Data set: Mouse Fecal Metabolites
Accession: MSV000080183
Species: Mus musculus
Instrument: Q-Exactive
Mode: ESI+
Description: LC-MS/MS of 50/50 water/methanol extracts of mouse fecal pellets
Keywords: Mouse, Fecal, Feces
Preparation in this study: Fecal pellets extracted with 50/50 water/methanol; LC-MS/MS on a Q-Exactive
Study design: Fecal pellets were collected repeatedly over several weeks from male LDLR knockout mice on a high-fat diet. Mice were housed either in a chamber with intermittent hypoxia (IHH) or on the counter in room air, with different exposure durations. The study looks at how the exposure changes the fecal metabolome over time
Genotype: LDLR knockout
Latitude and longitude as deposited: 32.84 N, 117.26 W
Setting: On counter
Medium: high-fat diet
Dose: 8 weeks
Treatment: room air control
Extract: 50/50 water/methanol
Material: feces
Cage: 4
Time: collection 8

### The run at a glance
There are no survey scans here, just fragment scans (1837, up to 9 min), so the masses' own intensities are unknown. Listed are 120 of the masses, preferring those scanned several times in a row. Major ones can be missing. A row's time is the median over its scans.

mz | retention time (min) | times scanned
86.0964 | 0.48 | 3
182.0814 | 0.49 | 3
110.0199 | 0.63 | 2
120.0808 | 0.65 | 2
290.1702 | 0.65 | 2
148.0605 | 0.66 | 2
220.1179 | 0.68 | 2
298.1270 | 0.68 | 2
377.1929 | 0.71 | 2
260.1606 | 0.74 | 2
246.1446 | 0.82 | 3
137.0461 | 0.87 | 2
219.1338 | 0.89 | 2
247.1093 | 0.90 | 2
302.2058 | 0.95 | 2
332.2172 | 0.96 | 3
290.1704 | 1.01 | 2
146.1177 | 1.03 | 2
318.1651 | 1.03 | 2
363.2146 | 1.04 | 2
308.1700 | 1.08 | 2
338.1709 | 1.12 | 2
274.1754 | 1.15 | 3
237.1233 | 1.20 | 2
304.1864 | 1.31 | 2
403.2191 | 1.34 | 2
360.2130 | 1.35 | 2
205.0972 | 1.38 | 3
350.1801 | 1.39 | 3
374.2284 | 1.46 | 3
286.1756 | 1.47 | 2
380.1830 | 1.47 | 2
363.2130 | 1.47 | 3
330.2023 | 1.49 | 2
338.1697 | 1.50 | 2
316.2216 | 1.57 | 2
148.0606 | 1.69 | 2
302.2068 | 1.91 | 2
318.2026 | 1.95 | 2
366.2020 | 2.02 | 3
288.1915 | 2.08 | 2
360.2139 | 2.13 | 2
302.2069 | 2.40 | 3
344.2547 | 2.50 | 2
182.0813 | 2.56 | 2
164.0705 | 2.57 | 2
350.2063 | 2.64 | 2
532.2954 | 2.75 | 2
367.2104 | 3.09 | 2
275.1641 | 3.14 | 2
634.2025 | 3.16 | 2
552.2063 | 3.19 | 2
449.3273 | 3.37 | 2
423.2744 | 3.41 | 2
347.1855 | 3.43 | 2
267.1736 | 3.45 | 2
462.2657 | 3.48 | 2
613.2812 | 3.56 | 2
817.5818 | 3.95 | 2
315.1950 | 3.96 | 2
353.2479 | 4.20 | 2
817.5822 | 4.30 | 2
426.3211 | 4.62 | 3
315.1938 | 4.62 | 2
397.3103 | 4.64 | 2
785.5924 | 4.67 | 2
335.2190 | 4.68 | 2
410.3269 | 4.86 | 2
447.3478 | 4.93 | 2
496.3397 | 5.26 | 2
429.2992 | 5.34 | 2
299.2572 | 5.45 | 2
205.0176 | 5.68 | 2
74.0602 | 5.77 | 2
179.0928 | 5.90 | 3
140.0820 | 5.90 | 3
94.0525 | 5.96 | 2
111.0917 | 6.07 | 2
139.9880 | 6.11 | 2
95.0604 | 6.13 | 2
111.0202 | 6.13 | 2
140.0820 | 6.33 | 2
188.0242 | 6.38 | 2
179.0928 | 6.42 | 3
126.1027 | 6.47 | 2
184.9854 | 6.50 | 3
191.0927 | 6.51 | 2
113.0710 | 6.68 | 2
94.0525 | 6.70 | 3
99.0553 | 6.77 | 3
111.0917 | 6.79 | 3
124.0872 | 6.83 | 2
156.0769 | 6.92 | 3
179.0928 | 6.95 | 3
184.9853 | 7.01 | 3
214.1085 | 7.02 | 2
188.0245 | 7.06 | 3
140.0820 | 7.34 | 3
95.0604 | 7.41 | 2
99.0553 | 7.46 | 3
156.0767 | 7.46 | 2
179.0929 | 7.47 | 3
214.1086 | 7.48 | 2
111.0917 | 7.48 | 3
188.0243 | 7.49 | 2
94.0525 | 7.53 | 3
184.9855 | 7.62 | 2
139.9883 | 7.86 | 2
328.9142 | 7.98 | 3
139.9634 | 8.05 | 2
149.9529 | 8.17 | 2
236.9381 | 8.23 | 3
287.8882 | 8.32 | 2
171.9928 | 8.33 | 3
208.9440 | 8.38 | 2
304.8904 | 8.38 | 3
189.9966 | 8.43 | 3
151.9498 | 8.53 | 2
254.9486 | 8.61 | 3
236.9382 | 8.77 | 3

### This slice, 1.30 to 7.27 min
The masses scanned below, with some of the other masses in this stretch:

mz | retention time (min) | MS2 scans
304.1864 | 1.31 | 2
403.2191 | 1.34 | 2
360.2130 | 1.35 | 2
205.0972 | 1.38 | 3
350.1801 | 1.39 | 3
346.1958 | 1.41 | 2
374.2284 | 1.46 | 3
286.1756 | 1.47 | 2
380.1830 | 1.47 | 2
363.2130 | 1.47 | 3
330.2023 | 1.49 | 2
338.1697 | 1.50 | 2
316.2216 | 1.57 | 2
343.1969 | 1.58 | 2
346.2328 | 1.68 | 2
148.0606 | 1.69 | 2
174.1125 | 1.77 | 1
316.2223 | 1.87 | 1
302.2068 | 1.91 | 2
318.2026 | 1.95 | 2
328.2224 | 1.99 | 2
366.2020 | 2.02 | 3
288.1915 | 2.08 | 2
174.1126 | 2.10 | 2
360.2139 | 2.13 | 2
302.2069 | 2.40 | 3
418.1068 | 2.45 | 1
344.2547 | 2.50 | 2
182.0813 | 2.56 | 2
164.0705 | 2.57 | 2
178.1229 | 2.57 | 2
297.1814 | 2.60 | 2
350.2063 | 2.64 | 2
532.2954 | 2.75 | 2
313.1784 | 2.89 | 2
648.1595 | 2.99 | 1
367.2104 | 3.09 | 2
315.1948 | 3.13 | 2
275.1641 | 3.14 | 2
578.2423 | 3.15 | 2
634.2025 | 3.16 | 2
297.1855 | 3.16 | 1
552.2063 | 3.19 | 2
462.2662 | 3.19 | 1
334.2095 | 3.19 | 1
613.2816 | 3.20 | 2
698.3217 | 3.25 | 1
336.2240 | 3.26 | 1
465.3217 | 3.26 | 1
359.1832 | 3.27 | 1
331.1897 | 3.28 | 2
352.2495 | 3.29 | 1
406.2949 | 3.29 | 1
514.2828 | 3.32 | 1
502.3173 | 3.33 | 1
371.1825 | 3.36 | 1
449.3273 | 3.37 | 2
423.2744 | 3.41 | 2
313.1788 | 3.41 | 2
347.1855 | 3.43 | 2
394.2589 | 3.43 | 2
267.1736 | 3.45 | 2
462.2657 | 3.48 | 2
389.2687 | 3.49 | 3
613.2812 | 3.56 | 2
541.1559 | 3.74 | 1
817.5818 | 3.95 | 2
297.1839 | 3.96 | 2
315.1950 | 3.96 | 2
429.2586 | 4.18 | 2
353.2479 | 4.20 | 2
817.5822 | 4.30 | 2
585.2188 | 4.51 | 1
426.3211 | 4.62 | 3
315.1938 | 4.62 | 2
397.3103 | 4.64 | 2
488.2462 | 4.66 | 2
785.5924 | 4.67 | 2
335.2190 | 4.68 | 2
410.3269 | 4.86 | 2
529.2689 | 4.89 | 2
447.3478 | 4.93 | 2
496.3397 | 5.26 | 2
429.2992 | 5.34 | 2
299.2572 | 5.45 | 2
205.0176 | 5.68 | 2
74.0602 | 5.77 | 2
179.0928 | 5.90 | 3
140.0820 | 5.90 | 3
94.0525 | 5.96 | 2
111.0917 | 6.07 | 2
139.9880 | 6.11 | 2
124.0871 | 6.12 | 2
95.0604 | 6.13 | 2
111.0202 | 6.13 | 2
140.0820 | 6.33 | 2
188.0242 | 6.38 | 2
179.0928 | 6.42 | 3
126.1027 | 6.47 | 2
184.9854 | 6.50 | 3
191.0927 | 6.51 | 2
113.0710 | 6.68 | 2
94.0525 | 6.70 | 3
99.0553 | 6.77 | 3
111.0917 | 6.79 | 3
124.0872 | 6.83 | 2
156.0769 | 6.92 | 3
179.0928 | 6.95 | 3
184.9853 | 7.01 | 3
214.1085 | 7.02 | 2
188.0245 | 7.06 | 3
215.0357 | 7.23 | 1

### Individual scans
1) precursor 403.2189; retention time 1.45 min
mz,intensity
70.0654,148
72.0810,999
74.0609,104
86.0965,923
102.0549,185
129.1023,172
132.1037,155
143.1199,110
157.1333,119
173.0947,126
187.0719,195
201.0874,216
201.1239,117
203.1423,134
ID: Ion C17H31N4O7+, likely [M+H]+ of C17H30N4O7; structure open. Estimated probability 0.94.
Peak assignments:
- 70.0654 C4H8N+
- 72.0810 C4H10N+
- 74.0609 C3H8NO+
- 86.0965 C5H12N+
- 102.0549 C4H8NO2+
- 129.1023 C6H13N2O+
- 157.1333 C8H17N2O+
- 173.0947 C10H11N3+•
- 187.0719 C7H11N2O4+
- 201.0874 C8H13N2O4+
- 201.1239 C9H17N2O3+
- 203.1423 C14H19O+

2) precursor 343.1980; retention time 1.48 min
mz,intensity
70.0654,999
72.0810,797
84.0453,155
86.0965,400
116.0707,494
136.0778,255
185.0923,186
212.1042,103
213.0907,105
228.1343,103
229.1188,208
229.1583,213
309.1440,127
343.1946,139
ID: Ion C15H27N4O5+, likely [M+H]+ of C15H26N4O5; structure open. Estimated probability 0.95. Likely class: Carboxylic acids and derivatives.
Chance of each structure for C15H26N4O5 [M+H]+:
- Asn-Ile-Pro, CCC(C)C(NC(=O)C(N)CC(N)=O)C(=O)N1CCCC1C(=O)O, p=0.11
- Asn-Leu-Pro, CC(C)CC(NC(=O)C(N)CC(N)=O)C(=O)N1CCCC1C(=O)O, p=0.06
- not listed, p=0.83
Peak assignments:
- 70.0654 C4H8N+
- 72.0810 C4H10N+
- 84.0453 C4H6NO+
- 86.0965 C5H12N+
- 116.0707 C5H10NO2+
- 185.0923 C8H13N2O3+ (C7H14N2O2 lost)
- 228.1343 C10H18N3O3+ (C5H9NO2 lost)
- 229.1188 C10H17N2O4+ (C5H10N2O lost)
- 229.1583 C14H19N3+•
- 343.1946 precursor

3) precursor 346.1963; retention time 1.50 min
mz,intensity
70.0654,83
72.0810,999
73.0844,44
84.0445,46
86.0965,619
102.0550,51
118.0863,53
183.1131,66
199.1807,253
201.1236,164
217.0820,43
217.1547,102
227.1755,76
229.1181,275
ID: Ion C15H28N3O6+, likely [M+H]+ of C15H27N3O6; structure open. Estimated probability 1.00.
Peak assignments:
- 70.0654 C4H8N+
- 72.0810 C4H10N+
- 84.0445 C4H6NO+
- 86.0965 C5H12N+
- 102.0550 C4H8NO2+
- 118.0863 C5H12NO2+
- 183.1131 C9H15N2O2+ (C6H13NO4 lost)
- 199.1807 C11H23N2O+ (C4H5NO5 lost)
- 201.1236 C9H17N2O3+ (C6H11NO3 lost)
- 217.0820 C8H13N2O5+ (C7H15NO lost)
- 217.1547 C10H21N2O3+ (C5H7NO3 lost)
- 227.1755 C12H23N2O2+ (C3H5NO4 lost)
- 229.1181 C10H17N2O4+ (C5H11NO2 lost)

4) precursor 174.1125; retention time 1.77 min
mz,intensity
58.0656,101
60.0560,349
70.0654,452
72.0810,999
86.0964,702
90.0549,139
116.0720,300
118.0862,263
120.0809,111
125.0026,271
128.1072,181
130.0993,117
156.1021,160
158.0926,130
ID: Ion C8H16NO3+, likely [M+H]+ of C8H15NO3; structure open. Estimated probability 0.97. Likely class: Carboxylic acids and derivatives.
Peak assignments:
- 58.0656 C3H8N+ (C5H8O3 lost)
- 70.0654 C4H8N+ (C4H8O3 lost)
- 72.0810 C4H10N+ (C4H6O3 lost)
- 86.0964 C5H12N+ (C3H4O3 lost)
- 90.0549 C3H8NO2+ (C5H8O lost)
- 118.0862 C5H12NO2+ (C3H4O lost)
- 120.0809 C8H10N+ (3 H2O lost)
- 128.1072 C7H14NO+ (CH2O2 lost)
- 156.1021 C8H14NO2+ (H2O lost)

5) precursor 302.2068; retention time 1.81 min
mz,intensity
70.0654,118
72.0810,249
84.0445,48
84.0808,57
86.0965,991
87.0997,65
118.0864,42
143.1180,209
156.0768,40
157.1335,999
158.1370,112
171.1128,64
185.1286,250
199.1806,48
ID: Ion C14H28N3O4+, likely [M+H]+ of C14H27N3O4; structure open. Estimated probability 0.98.
Peak assignments:
- 70.0654 C4H8N+
- 72.0810 C4H10N+
- 84.0445 C4H6NO+
- 84.0808 C5H10N+
- 86.0965 C5H12N+
- 118.0864 C5H12NO2+ (C9H16N2O2 lost)
- 143.1180 C7H15N2O+ (C7H13NO3 lost)
- 156.0768 C6H10N3O2+ (C8H18O2 lost)
- 157.1335 C8H17N2O+ (C6H11NO3 lost)
- 171.1128 C8H15N2O2+ (C6H13NO2 lost)
- 185.1286 C9H17N2O2+ (C5H11NO2 lost)
- 199.1806 C11H23N2O+ (C3H5NO3 lost)

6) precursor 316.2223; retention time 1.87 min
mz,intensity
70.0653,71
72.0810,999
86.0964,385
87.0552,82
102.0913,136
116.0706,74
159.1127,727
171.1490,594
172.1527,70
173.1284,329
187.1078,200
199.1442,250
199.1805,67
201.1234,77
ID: Ion C15H30N3O4+, likely [M+H]+ of C15H29N3O4; structure open. Estimated probability 0.97.
Chance of each structure for C15H29N3O4 [M+H]+:
- CC(C)C(N)C(=O)NC(C(=O)NC(C(=O)O)C(C)C)C(C)C, p=0.23
- not listed, p=0.77
Peak assignments:
- 70.0653 C4H8N+
- 72.0810 C4H10N+
- 86.0964 C5H12N+
- 87.0552 C3H7N2O+
- 102.0913 C5H12NO+
- 116.0706 C5H10NO2+
- 159.1127 C7H15N2O2+ (C8H15NO2 lost)
- 171.1490 C9H19N2O+ (C6H11NO3 lost)
- 173.1284 C8H17N2O2+ (C7H13NO2 lost)
- 187.1078 C8H15N2O3+ (C7H15NO lost)
- 199.1442 C10H19N2O2+ (C5H11NO2 lost)
- 199.1805 C11H23N2O+ (C4H7NO3 lost)
- 201.1234 C9H17N2O3+ (C6H13NO lost)

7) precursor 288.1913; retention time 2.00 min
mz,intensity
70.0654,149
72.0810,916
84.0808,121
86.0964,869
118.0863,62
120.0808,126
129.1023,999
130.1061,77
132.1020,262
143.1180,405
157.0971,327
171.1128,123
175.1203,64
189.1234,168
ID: Ion C13H26N3O4+, likely [M+H]+ of C13H25N3O4; structure open. Estimated probability 0.94. Likely class: Carboxylic acids and derivatives.
Chance of each structure for C13H25N3O4 [M+H]+:
- Gly-Val-Leu, CC(C)CC(NC(=O)C(NC(=O)CN)C(C)C)C(=O)O, p=0.32
- Gly-Val-Ile, CCC(C)C(NC(=O)C(NC(=O)CN)C(C)C)C(=O)O, p=0.07
- not listed, p=0.61
Peak assignments:
- 70.0654 C4H8N+
- 72.0810 C4H10N+
- 84.0808 C5H10N+
- 86.0964 C5H12N+
- 118.0863 C5H12NO2+ (C8H14N2O2 lost)
- 120.0808 C8H10N+
- 129.1023 C6H13N2O+ (C7H13NO3 lost)
- 132.1020 C6H14NO2+ (C7H12N2O2 lost)
- 143.1180 C7H15N2O+ (C6H11NO3 lost)
- 157.0971 C7H13N2O2+ (C6H13NO2 lost)
- 171.1128 C8H15N2O2+ (C5H11NO2 lost)
- 189.1234 C8H17N2O3+ (C5H9NO lost)

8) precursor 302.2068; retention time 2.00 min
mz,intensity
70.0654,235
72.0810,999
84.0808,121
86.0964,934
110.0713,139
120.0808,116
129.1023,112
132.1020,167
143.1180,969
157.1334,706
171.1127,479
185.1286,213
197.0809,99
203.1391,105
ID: Ion C14H28N3O4+, likely [M+H]+ of C14H27N3O4; structure open. Estimated probability 0.96.
Chance of each structure for C14H27N3O4 [M+H]+:
- Ala-Val-Ile, CCC(C)C(NC(=O)C(NC(=O)C(C)N)C(C)C)C(=O)O, p=0.17
- Ala-Val-Leu, CC(C)CC(NC(=O)C(NC(=O)C(C)N)C(C)C)C(=O)O, p=0.12
- not listed, p=0.71
Peak assignments:
- 70.0654 C4H8N+
- 72.0810 C4H10N+
- 84.0808 C5H10N+
- 86.0964 C5H12N+
- 110.0713 C5H8N3+ (C9H20O4 lost)
- 120.0808 C8H10N+
- 129.1023 C6H13N2O+ (C8H15NO3 lost)
- 132.1020 C6H14NO2+ (C8H14N2O2 lost)
- 143.1180 C7H15N2O+ (C7H13NO3 lost)
- 157.1334 C8H17N2O+ (C6H11NO3 lost)
- 171.1127 C8H15N2O2+ (C6H13NO2 lost)
- 185.1286 C9H17N2O2+ (C5H11NO2 lost)
- 203.1391 C9H19N2O3+ (C5H9NO lost)

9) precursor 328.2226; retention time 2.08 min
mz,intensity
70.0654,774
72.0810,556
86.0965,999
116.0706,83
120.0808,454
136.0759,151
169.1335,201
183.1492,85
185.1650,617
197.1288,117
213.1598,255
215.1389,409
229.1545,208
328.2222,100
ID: Ion C16H30N3O4+, likely [M+H]+ of C16H29N3O4; structure open. Estimated probability 1.00. Likely class: Carboxylic acids and derivatives.
Chance of each structure for C16H29N3O4 [M+H]+:
- Ile-Val-Pro, CCC(C)C(N)C(=O)NC(C(=O)N1CCCC1C(=O)O)C(C)C, p=0.08
- Leu-Val-Pro, CC(C)CC(N)C(=O)NC(C(=O)N1CCCC1C(=O)O)C(C)C, p=0.05
- not listed, p=0.87
Peak assignments:
- 70.0654 C4H8N+
- 72.0810 C4H10N+
- 86.0965 C5H12N+
- 116.0706 C5H10NO2+
- 120.0808 C8H10N+
- 136.0759 C8H10NO+ (C8H20N2O3 lost)
- 169.1335 C9H17N2O+ (C7H13NO3 lost)
- 183.1492 C10H19N2O+ (C6H11NO3 lost)
- 185.1650 C10H21N2O+ (C6H9NO3 lost)
- 197.1288 C10H17N2O2+ (C6H13NO2 lost)
- 213.1598 C11H21N2O2+ (C5H9NO2 lost)
- 215.1389 C10H19N2O3+ (C6H11NO lost)
- 229.1545 C11H21N2O3+ (C5H9NO lost)
- 328.2222 precursor

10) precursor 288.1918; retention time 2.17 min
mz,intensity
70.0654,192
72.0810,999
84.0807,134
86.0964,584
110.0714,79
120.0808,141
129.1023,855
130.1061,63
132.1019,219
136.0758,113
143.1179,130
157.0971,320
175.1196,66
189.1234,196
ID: Ion C13H26N3O4+, likely [M+H]+ of C13H25N3O4; structure open. Estimated probability 0.96.
Chance of each structure for C13H25N3O4 [M+H]+:
- Val-Gly-Ile, CCC(C)C(NC(=O)CNC(=O)C(N)C(C)C)C(=O)O, p=0.36
- Val-Gly-Leu, CC(C)CC(NC(=O)CNC(=O)C(N)C(C)C)C(=O)O, p=0.09
- not listed, p=0.55
Peak assignments:
- 70.0654 C4H8N+
- 72.0810 C4H10N+
- 84.0807 C5H10N+
- 86.0964 C5H12N+
- 110.0714 C5H8N3+ (C8H18O4 lost)
- 120.0808 C8H10N+
- 129.1023 C6H13N2O+ (C7H13NO3 lost)
- 132.1019 C6H14NO2+ (C7H12N2O2 lost)
- 136.0758 C8H10NO+
- 143.1179 C7H15N2O+ (C6H11NO3 lost)
- 157.0971 C7H13N2O2+ (C6H13NO2 lost)
- 189.1234 C8H17N2O3+ (C5H9NO lost)

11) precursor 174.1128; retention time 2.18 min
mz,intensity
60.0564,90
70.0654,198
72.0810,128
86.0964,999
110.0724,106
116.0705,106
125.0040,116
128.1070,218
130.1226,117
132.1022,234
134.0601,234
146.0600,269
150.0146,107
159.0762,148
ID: Ion C8H16NO3+, likely [M+H]+ of C8H15NO3; structure open. Estimated probability 0.95.
Chance of each structure for C8H15NO3 [M+H]+:
- N-acetyl-l-leucine, CC(=O)NC(CC(C)C)C(=O)O, p=0.23
- N-Acetyl-allo-isoleucine, CCC(C)C(NC(C)=O)C(=O)O, p=0.12
- N-acetyl-d-norleucine, CCCCC(NC(C)=O)C(=O)O, p=0.10
- not listed, p=0.55
Peak assignments:
- 70.0654 C4H8N+ (C4H8O3 lost)
- 72.0810 C4H10N+ (C4H6O3 lost)
- 86.0964 C5H12N+ (C3H4O3 lost)
- 116.0705 C5H10NO2+ (C3H6O lost)
- 128.1070 C7H14NO+ (CH2O2 lost)
- 130.1226 C7H16NO+ (CO2 lost)
- 132.1022 C6H14NO2+ (C2H2O lost)

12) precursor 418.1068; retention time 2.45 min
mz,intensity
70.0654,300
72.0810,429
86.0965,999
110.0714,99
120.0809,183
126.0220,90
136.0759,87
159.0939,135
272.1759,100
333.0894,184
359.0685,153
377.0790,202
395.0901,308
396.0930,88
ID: Low-mass fragments fit 120.0809 C8H10N+, 86.0965 C5H12N+, 72.0810 C4H10N+, 70.0654 C4H8N+.

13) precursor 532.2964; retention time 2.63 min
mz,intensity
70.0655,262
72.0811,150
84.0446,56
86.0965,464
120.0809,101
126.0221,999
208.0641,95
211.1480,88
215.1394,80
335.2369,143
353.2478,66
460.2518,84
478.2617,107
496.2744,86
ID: Ion C26H46NO8S+, likely [M+H]+ of C26H45NO8S; structure open. Estimated probability 0.90. Likely class: Steroids and steroid derivatives.
Chance of each structure for C26H45NO8S [M+H]+:
- CC(CCC(=O)NCCS(=O)(=O)O)C1CCC2(O)C3C(O)CC4CC(O)CC(O)C4(C)C3CCC12C, p=0.04
- CC(CCC(=O)NCCS(=O)(=O)O)C1CCC2C3C(O)C(O)C4CC(O)CCC4(C)C3CC(O)C12C (in silico), p=0.03
- CC(CCC(=O)NCCS(=O)(=O)O)C1C(O)CC2C3C(O)C(O)C4CC(O)CCC4(C)C3CCC21C (in silico), p=0.03
- not listed, p=0.90
Peak assignments:
- 70.0655 C4H8N+
- 72.0811 C4H10N+
- 84.0446 C4H6NO+
- 86.0965 C5H12N+
- 120.0809 C8H10N+
- 126.0221 C2H8NO3S+
- 208.0641 C7H14NO4S+
- 211.1480 C16H19+
- 335.2369 C24H31O+
- 353.2478 C24H33O2+
- 460.2518 C26H38NO4S+
- 478.2617 C26H40NO5S+ (3 H2O lost)
- 496.2744 C26H42NO6S+ (2 H2O lost)

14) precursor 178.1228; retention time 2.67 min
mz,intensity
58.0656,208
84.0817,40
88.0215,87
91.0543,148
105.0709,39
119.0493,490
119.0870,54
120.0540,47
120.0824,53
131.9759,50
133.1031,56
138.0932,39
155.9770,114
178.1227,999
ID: Ion C11H16NO+, likely [M+H]+ of C11H15NO; structure open. Estimated probability 0.96.
Peak assignments:
- 58.0656 C3H8N+ (C8H8O lost)
- 84.0817 C5H10N+ (C6H6O lost)
- 91.0543 C7H7+ (C4H9NO lost)
- 105.0709 C8H9+ (C3H7NO lost)
- 119.0493 C8H7O+ (C3H9N lost)
- 178.1227 precursor

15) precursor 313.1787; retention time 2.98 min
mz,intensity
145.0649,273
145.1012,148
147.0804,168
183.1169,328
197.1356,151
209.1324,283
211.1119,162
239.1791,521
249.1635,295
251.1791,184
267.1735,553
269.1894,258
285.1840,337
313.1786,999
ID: Composition C20H25O3+; not identified further. Estimated probability 1.00.
Peak assignments:
- 145.0649 C10H9O+ (C10H16O2 lost)
- 145.1012 C11H13+ (C9H12O3 lost)
- 147.0804 C10H11O+ (C10H14O2 lost)
- 183.1169 C14H15+ (C6H10O3 lost)
- 209.1324 C16H17+ (C4H8O3 lost)
- 211.1119 C15H15O+ (C5H10O2 lost)
- 239.1791 C18H23+ (C2H2O3 lost)
- 249.1635 C19H21+ (CH2O2 + H2O lost)
- 251.1791 C19H23+ (CH2O3 lost)
- 267.1735 C19H23O+ (CH2O2 lost)
- 269.1894 C19H25O+ (CO2 lost)
- 285.1840 C19H25O2+ (CO lost)
- 313.1786 precursor

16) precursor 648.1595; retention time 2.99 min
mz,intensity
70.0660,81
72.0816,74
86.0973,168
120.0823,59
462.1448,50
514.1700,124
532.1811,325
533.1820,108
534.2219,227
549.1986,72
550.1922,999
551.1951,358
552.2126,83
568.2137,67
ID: Low-mass fragments fit 86.0973 C5H12N+, 72.0816 C4H10N+, 70.0660 C4H8N+.

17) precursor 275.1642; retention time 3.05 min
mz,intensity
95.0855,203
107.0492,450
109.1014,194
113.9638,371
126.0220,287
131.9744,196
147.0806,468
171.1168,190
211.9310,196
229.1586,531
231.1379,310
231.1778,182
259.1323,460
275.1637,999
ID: Ion C17H23O3+, likely [M+H]+ of C17H22O3; structure open. Estimated probability 0.95.
Chance of each structure for C17H22O3 [M+H]+:
- Podocarpic acid, CC1(C(=O)O)CCCC2(C)c3cc(O)ccc3CCC12, p=0.46
- 13-Hydroxy-8,11,13-podocarpatrien-18-oic acid, CC1(C(=O)O)CCCC2(C)c3ccc(O)cc3CCC12, p=0.14
- COc1ccc2c(c1)C1(C)CCCC(C)(C(=O)O)C1C2, p=0.03
- not listed, p=0.37
Peak assignments:
- 95.0855 C7H11+ (C10H12O3 lost)
- 107.0492 C7H7O+ (C10H16O2 lost)
- 109.1014 C8H13+ (C9H10O3 lost)
- 147.0806 C10H11O+ (C7H12O2 lost)
- 171.1168 C13H15+ (C4H8O3 lost)
- 229.1586 C16H21O+ (CH2O2 lost)
- 231.1379 C15H19O2+ (C2H4O lost)
- 259.1323 C16H19O3+ (CH4 lost)
- 275.1637 precursor

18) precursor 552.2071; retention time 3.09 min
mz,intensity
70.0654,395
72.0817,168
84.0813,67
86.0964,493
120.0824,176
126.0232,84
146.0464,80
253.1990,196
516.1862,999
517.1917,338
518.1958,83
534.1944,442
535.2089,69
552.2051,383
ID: Precursor ion composition C27H29F2N7O2P+; no structure assigned.

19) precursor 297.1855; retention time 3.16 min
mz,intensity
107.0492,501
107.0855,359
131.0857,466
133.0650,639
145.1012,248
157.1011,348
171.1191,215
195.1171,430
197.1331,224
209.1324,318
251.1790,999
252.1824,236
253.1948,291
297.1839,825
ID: Composition C20H25O2+; not identified further. Estimated probability 0.99.
Peak assignments:
- 107.0492 C7H7O+ (C13H18O lost)
- 107.0855 C8H11+ (C12H14O2 lost)
- 131.0857 C10H11+ (C10H14O2 lost)
- 133.0650 C9H9O+ (C11H16O lost)
- 145.1012 C11H13+ (C9H12O2 lost)
- 157.1011 C12H13+ (C8H12O2 lost)
- 195.1171 C15H15+ (C5H10O2 lost)
- 197.1331 C15H17+ (C5H8O2 lost)
- 209.1324 C16H17+ (C4H8O2 lost)
- 251.1790 C19H23+ (CH2O2 lost)
- 253.1948 C19H25+ (CO2 lost)
- 297.1839 precursor

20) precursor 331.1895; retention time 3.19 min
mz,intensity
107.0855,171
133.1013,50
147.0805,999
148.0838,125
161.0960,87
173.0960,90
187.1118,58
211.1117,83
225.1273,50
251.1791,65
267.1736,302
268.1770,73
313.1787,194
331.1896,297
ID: Composition C20H27O4+; not identified further. Estimated probability 1.00.
Peak assignments:
- 107.0855 C8H11+
- 133.1013 C10H13+ (C10H14O4 lost)
- 147.0805 C10H11O+ (C10H16O3 lost)
- 161.0960 C11H13O+ (C9H14O3 lost)
- 173.0960 C12H13O+ (C8H14O3 lost)
- 187.1118 C13H15O+ (C7H12O3 lost)
- 211.1117 C15H15O+ (C5H12O3 lost)
- 225.1273 C16H17O+ (C4H10O3 lost)
- 251.1791 C19H23+ (CH4O4 lost)
- 267.1736 C19H23O+ (CH2O2 + H2O lost)
- 313.1787 C20H25O3+ (H2O lost)
- 331.1896 precursor

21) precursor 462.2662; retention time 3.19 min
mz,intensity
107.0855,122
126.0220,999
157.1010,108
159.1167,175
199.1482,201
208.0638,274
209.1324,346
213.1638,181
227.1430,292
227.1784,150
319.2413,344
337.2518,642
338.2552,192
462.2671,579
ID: Ion formula probably C26H40NO4S+. Estimated probability 0.64.
Peak assignments:
- 107.0855 C8H11+
- 126.0220 C2H8NO3S+
- 157.1010 C12H13+
- 159.1167 C12H15+
- 199.1482 C15H19+
- 208.0638 C7H14NO4S+
- 209.1324 C16H17+
- 213.1638 C16H21+
- 227.1430 C16H19O+
- 227.1784 C17H23+
- 319.2413 C24H31+
- 337.2518 C24H33O+ (C2H7NO3S lost)
- 462.2671 precursor

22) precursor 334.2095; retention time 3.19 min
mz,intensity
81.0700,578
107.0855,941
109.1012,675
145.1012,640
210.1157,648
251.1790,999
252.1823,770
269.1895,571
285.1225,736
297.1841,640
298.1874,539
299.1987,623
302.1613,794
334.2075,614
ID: Composition C20H29O4+; not identified further. The selected precursor is its M+1 isotope peak. Estimated probability 0.98.

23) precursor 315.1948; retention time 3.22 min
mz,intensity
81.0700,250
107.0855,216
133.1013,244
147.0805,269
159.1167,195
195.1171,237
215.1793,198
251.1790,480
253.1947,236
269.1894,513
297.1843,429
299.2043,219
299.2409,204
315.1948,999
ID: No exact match. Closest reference: a known compound, CC1(C(=O)O)CCCC2(C)C1CCC13CC(CCC21)C1(CO)OC31 ([M+H-H2O]+ 317.2111), shifted by -2.0157 (-H2). 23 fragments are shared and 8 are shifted. Ion formula C20H27O3+. The link is tentative.
Peak assignments:
- 81.0700 C6H9+
- 107.0855 C8H11+
- 133.1013 C10H13+ (C10H14O3 lost)
- 159.1167 C12H15+ (C8H12O3 lost)
- 195.1171 C15H15+ (C5H12O3 lost)
- 215.1793 C16H23+ (C4H4O3 lost)
- 251.1790 C19H23+ (CH2O2 + H2O lost)
- 253.1947 C19H25+ (CH2O3 lost)
- 269.1894 C19H25O+ (CH2O2 lost)
- 297.1843 C20H25O2+ (H2O lost)
- 315.1948 precursor

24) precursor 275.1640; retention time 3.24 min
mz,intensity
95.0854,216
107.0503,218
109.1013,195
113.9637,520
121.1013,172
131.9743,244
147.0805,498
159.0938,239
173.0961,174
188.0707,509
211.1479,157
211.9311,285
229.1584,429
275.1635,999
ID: Ion C17H23O3+, likely [M+H]+ of C17H22O3; structure open.

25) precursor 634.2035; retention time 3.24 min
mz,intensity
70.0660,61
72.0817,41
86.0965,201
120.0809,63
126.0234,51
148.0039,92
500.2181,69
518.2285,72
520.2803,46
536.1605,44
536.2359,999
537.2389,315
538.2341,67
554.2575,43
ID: Low-mass fragments fit 120.0809 C8H10N+, 86.0965 C5H12N+, 70.0660 C4H8N+.

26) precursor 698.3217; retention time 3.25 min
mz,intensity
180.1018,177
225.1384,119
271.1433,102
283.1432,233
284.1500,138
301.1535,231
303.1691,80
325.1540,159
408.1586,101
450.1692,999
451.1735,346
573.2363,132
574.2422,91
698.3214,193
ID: Ion C35H48N5O8S+, likely [M+H]+ of C35H47N5O8S; structure open. Estimated probability 0.85. Likely class: Tetrapyrroles and derivatives.
Peak assignments:
- 180.1018 C10H14NO2+
- 408.1586 C19H26N3O5S+
- 573.2363 C28H37N4O7S+ (C7H11NO lost)
- 574.2422 C33H36NO8+
- 698.3214 precursor

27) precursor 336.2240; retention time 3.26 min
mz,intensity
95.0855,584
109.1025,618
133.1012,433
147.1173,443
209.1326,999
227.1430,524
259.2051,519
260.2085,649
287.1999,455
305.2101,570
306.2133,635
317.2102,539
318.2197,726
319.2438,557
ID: Precursor loses CH2O to 306.2133. Low-mass fragments fit 133.1012 C10H13+, 95.0855 C7H11+.

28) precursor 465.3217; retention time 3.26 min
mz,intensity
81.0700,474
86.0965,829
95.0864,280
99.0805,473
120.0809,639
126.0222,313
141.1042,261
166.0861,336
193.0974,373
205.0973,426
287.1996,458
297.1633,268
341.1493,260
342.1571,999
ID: Low-mass fragments fit 120.0809 C8H10N+, 95.0864 C7H11+, 86.0965 C5H12N+, 81.0700 C6H9+.

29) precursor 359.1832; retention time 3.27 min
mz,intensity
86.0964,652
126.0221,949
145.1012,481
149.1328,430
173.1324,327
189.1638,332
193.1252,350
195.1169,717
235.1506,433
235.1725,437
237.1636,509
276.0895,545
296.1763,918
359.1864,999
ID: Low-mass fragments fit 173.1324 C13H17+, 149.1328 C11H17+, 145.1012 C11H13+, 86.0964 C5H12N+.

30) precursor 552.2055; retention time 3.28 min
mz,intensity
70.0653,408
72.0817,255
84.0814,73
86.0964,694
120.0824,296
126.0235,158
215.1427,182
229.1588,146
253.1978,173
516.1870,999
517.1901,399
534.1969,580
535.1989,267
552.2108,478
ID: Precursor loses H2O to 534.1969, 2 H2O to 516.1870. Low-mass fragments fit 86.0964 C5H12N+, 84.0814 C5H10N+, 72.0817 C4H10N+, 70.0653 C4H8N+.

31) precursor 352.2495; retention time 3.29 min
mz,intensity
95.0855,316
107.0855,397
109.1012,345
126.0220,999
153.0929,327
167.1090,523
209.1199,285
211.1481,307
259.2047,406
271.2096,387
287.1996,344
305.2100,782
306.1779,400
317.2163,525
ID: Composition C20H34NO4+; not identified further. This scan alone may not settle the call. Estimated probability 0.96.
Peak assignments:
- 95.0855 C7H11+
- 107.0855 C8H11+
- 109.1012 C8H13+
- 259.2047 C18H27O+ (C2H7NO3 lost)
- 287.1996 C19H27O2+
- 305.2100 C19H29O3+ (CH5NO lost)

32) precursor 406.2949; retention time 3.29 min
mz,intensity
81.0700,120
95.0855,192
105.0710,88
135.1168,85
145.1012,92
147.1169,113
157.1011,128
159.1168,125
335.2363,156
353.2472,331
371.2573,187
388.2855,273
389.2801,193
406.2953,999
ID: Ion C24H40NO4+, likely [M+H]+ of C24H39NO4; structure open. Estimated probability 0.76. Likely class: Steroids and steroid derivatives. This scan alone may not settle the call.
Peak assignments:
- 81.0700 C6H9+
- 95.0855 C7H11+
- 135.1168 C10H15+
- 145.1012 C11H13+
- 147.1169 C11H15+
- 157.1011 C12H13+
- 159.1168 C12H15+
- 335.2363 C24H31O+
- 353.2472 C24H33O2+ (2 H2O + NH3 lost)
- 371.2573 C24H35O3+ (H2O + NH3 lost)
- 388.2855 C24H38NO3+ (H2O lost)
- 406.2953 precursor

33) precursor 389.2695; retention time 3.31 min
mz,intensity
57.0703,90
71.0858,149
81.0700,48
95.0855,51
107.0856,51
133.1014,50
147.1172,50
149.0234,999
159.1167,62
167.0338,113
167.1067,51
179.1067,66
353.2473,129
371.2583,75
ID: Composition C24H37O4+; not identified further. Estimated probability 0.99.
Peak assignments:
- 57.0703 C4H9+
- 71.0858 C5H11+
- 81.0700 C6H9+
- 95.0855 C7H11+
- 107.0856 C8H11+
- 133.1014 C10H13+
- 147.1172 C11H15+
- 149.0234 C8H5O3+
- 159.1167 C12H15+
- 167.0338 C8H7O4+
- 167.1067 C10H15O2+
- 179.1067 C11H15O2+
- 353.2473 C24H33O2+ (2 H2O lost)
- 371.2583 C24H35O3+ (H2O lost)

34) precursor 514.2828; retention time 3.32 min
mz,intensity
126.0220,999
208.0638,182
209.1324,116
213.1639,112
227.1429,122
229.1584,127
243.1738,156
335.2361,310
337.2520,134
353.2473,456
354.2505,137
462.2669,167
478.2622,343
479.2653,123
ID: [M+H]+ of C26H43NO7S; best candidate, uncertain: 7-oxo-taurodeoxycholate, CC(CCC(=O)NCCS(=O)(=O)O)C1CCC2C3C(=O)CC4CC(O)CCC4(C)C3CC(O)C12C. Estimated probability 0.51. Likely class: Steroids and steroid derivatives.
Chance of each structure for C26H43NO7S [M+H]+:
- 7-oxo-taurodeoxycholate, CC(CCC(=O)NCCS(=O)(=O)O)C1CCC2C3C(=O)CC4CC(O)CCC4(C)C3CC(O)C12C, p=0.51
- not listed, p=0.49
Peak assignments:
- 126.0220 C2H8NO3S+
- 208.0638 C7H14NO4S+
- 209.1324 C16H17+
- 213.1639 C16H21+
- 227.1429 C16H19O+
- 229.1584 C16H21O+
- 243.1738 C17H23O+
- 335.2361 C24H31O+
- 337.2520 C24H33O+
- 353.2473 C24H33O2+
- 478.2622 C26H40NO5S+ (2 H2O lost)

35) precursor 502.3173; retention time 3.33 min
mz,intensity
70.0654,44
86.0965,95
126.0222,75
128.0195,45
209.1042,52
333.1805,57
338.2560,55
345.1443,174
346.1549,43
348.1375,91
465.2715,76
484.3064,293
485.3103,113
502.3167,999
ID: Ion formula probably C29H44NO6+. This scan alone may not settle the call.

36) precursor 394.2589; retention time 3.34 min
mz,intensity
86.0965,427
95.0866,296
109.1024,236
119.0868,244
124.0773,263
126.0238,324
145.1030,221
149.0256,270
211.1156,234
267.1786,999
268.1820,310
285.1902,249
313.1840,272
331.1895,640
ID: Composition C22H36NO5+; not identified further. This scan alone may not settle the call. Some main peaks are unassigned, so the spectrum may be mixed.

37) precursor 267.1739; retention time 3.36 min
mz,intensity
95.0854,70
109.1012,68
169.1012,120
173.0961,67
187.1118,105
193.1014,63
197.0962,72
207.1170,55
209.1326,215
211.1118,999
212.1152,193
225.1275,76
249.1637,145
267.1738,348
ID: Composition C19H23O+; not identified further. Estimated probability 0.99.
Peak assignments:
- 95.0854 C7H11+ (C12H12O lost)
- 109.1012 C8H13+ (C11H10O lost)
- 169.1012 C13H13+ (C6H10O lost)
- 173.0961 C12H13O+ (C7H10 lost)
- 187.1118 C13H15O+ (C6H8 lost)
- 193.1014 C15H13+ (C4H10O lost)
- 197.0962 C14H13O+ (C5H10 lost)
- 207.1170 C16H15+ (C3H8O lost)
- 209.1326 C16H17+ (C3H6O lost)
- 211.1118 C15H15O+ (C4H8 lost)
- 225.1275 C16H17O+ (C3H6 lost)
- 249.1637 C19H21+ (H2O lost)
- 267.1738 precursor

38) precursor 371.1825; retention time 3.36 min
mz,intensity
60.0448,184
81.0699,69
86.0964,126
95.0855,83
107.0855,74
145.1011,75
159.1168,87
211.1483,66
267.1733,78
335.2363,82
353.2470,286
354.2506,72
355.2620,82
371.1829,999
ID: Low-mass fragments fit 159.1168 C12H15+, 145.1011 C11H13+, 107.0855 C8H11+, 95.0855 C7H11+, 86.0964 C5H12N+, 81.0699 C6H9+, 60.0448 C2H6NO+.

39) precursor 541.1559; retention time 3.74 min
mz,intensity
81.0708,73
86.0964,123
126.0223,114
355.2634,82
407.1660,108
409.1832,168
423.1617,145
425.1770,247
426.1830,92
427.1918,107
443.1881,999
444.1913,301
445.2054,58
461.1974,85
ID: Low-mass fragments fit 86.0964 C5H12N+, 81.0708 C6H9+.

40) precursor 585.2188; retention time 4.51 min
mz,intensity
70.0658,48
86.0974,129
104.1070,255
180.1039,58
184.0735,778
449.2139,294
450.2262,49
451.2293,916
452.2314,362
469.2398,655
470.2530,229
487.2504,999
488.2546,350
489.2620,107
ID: Low-mass fragments fit 104.1070 C5H14NO+, 86.0974 C5H12N+.

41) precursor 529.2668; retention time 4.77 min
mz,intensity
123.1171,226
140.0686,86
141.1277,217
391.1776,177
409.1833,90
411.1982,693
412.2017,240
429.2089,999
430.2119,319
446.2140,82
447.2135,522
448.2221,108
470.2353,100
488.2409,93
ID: Low-mass fragments fit 123.1171 C9H15+.

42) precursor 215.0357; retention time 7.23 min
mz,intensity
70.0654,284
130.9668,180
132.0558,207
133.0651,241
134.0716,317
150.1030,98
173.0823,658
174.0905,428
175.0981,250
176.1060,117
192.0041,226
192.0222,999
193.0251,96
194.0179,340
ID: Unassigned.

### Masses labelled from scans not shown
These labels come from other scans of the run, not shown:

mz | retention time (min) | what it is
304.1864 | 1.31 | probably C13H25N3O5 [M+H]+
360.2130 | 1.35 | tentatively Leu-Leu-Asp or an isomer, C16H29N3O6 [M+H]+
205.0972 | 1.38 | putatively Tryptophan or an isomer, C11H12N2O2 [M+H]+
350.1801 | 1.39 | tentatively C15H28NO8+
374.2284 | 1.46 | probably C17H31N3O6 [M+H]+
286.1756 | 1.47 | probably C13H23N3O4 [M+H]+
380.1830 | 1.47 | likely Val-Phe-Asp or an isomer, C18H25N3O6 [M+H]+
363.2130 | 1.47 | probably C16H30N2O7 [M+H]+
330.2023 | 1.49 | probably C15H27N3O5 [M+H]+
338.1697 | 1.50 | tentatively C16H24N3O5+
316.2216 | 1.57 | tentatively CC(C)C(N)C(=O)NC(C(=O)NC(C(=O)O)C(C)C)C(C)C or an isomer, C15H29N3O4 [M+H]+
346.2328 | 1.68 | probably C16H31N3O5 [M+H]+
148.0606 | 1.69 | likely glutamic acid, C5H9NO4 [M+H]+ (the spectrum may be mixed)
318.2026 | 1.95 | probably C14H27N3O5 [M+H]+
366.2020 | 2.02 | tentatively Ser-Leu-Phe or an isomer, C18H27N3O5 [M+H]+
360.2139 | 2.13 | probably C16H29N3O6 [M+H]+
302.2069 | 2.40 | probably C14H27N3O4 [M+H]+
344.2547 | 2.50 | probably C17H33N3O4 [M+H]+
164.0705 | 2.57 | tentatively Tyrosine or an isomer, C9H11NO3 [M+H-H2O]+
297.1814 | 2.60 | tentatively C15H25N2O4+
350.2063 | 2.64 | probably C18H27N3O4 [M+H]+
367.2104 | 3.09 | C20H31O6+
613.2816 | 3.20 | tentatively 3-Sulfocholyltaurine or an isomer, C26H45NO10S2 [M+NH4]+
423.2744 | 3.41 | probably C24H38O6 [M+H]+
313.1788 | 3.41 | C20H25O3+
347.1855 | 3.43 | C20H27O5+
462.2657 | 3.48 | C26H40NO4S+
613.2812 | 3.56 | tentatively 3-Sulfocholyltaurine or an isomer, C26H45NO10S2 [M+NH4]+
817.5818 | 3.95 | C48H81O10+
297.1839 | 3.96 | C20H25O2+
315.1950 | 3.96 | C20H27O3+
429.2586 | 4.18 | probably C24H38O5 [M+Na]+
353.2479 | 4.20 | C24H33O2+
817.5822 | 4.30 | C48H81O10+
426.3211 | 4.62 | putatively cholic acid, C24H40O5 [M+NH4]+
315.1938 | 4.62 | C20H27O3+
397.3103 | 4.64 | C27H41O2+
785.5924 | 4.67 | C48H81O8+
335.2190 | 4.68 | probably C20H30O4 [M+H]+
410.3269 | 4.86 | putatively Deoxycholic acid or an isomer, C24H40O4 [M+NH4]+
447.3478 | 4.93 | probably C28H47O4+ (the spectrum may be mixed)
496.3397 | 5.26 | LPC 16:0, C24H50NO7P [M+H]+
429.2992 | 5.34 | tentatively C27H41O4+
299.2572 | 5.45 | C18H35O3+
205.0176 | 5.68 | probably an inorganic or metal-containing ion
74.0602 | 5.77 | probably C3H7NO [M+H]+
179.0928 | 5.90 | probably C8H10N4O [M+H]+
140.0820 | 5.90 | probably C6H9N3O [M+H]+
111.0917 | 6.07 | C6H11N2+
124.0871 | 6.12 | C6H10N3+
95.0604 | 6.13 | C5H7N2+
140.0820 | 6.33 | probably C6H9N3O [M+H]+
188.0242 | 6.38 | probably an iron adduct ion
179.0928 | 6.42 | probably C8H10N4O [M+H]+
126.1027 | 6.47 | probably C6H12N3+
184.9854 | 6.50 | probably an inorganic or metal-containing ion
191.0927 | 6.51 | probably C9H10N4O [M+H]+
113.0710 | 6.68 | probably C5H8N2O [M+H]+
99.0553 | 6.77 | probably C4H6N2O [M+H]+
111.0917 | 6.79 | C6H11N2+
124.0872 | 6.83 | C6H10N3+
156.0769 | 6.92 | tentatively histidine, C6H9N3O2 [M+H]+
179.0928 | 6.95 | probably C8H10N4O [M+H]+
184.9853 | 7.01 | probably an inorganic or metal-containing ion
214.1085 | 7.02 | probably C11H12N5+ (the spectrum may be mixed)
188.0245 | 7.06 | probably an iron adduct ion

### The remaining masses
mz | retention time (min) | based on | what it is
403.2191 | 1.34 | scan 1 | probably C17H30N4O7 [M+H]+
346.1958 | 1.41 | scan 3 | probably C15H27N3O6 [M+H]+
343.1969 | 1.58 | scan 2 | probably C15H26N4O5 [M+H]+
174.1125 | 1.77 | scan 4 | probably C8H15NO3 [M+H]+
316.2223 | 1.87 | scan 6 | probably C15H29N3O4 [M+H]+
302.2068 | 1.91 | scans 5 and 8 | probably C14H27N3O4 [M+H]+
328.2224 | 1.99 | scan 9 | probably C16H29N3O4 [M+H]+
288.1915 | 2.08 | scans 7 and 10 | probably C13H25N3O4 [M+H]+
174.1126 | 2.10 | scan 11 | probably C8H15NO3 [M+H]+
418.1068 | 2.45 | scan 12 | unknown
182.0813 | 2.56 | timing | probably [M+H]+ of the molecule that gives 164.0705 (tentatively Tyrosine or an isomer)
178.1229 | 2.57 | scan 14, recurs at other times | probably C11H15NO [M+H]+ (perhaps background, or a peak's tail)
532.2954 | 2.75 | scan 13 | probably C26H45NO8S [M+H]+
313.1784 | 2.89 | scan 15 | C20H25O3+
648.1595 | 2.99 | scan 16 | unknown
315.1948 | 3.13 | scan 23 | C20H27O3+
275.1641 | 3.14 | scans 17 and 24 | probably C17H22O3 [M+H]+
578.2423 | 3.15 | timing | probably [M+H-H2O]+ of the molecule that gives 613.2816 (tentatively 3-Sulfocholyltaurine or an isomer)
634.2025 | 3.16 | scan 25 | unknown
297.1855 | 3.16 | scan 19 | C20H25O2+
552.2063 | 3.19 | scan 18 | C27H29F2N7O2P+
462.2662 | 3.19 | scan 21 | tentatively C26H40NO4S+
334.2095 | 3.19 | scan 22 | perhaps an isotope peak of C20H29O4+
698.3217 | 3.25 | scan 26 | probably C35H47N5O8S [M+H]+
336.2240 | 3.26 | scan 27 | unknown
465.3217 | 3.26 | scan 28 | unknown
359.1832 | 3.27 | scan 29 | unknown
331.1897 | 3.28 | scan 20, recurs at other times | C20H27O4+ (perhaps background, or a peak's tail)
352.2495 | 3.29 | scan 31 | probably C20H34NO4+
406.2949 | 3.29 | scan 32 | probably C24H39NO4 [M+H]+
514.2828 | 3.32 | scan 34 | tentatively 7-oxo-taurodeoxycholate, C26H43NO7S [M+H]+
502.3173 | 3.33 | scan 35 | tentatively C29H44NO6+
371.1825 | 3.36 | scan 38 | unknown
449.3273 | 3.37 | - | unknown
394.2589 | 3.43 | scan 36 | probably C22H36NO5+ (the spectrum may be mixed)
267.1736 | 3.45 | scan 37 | C19H23O+
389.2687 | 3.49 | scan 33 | C24H37O4+
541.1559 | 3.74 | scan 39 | unknown
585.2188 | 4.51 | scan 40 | unknown
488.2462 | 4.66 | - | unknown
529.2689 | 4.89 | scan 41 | unknown
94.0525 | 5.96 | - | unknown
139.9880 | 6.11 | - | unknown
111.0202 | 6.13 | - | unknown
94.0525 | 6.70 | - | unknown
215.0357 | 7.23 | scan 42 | unknown

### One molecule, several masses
- At 2.57 min, 2 masses probably come from one molecule, tentatively Tyrosine or an isomer (C9H11NO3): 164.0705 [M+H-H2O]+ and 182.0813 [M+H]+.
- At 3.20 min, 2 masses probably come from one molecule, tentatively 3-Sulfocholyltaurine or an isomer (C26H45NO10S2): 613.2816 [M+NH4]+ and 578.2423 [M+H-H2O]+.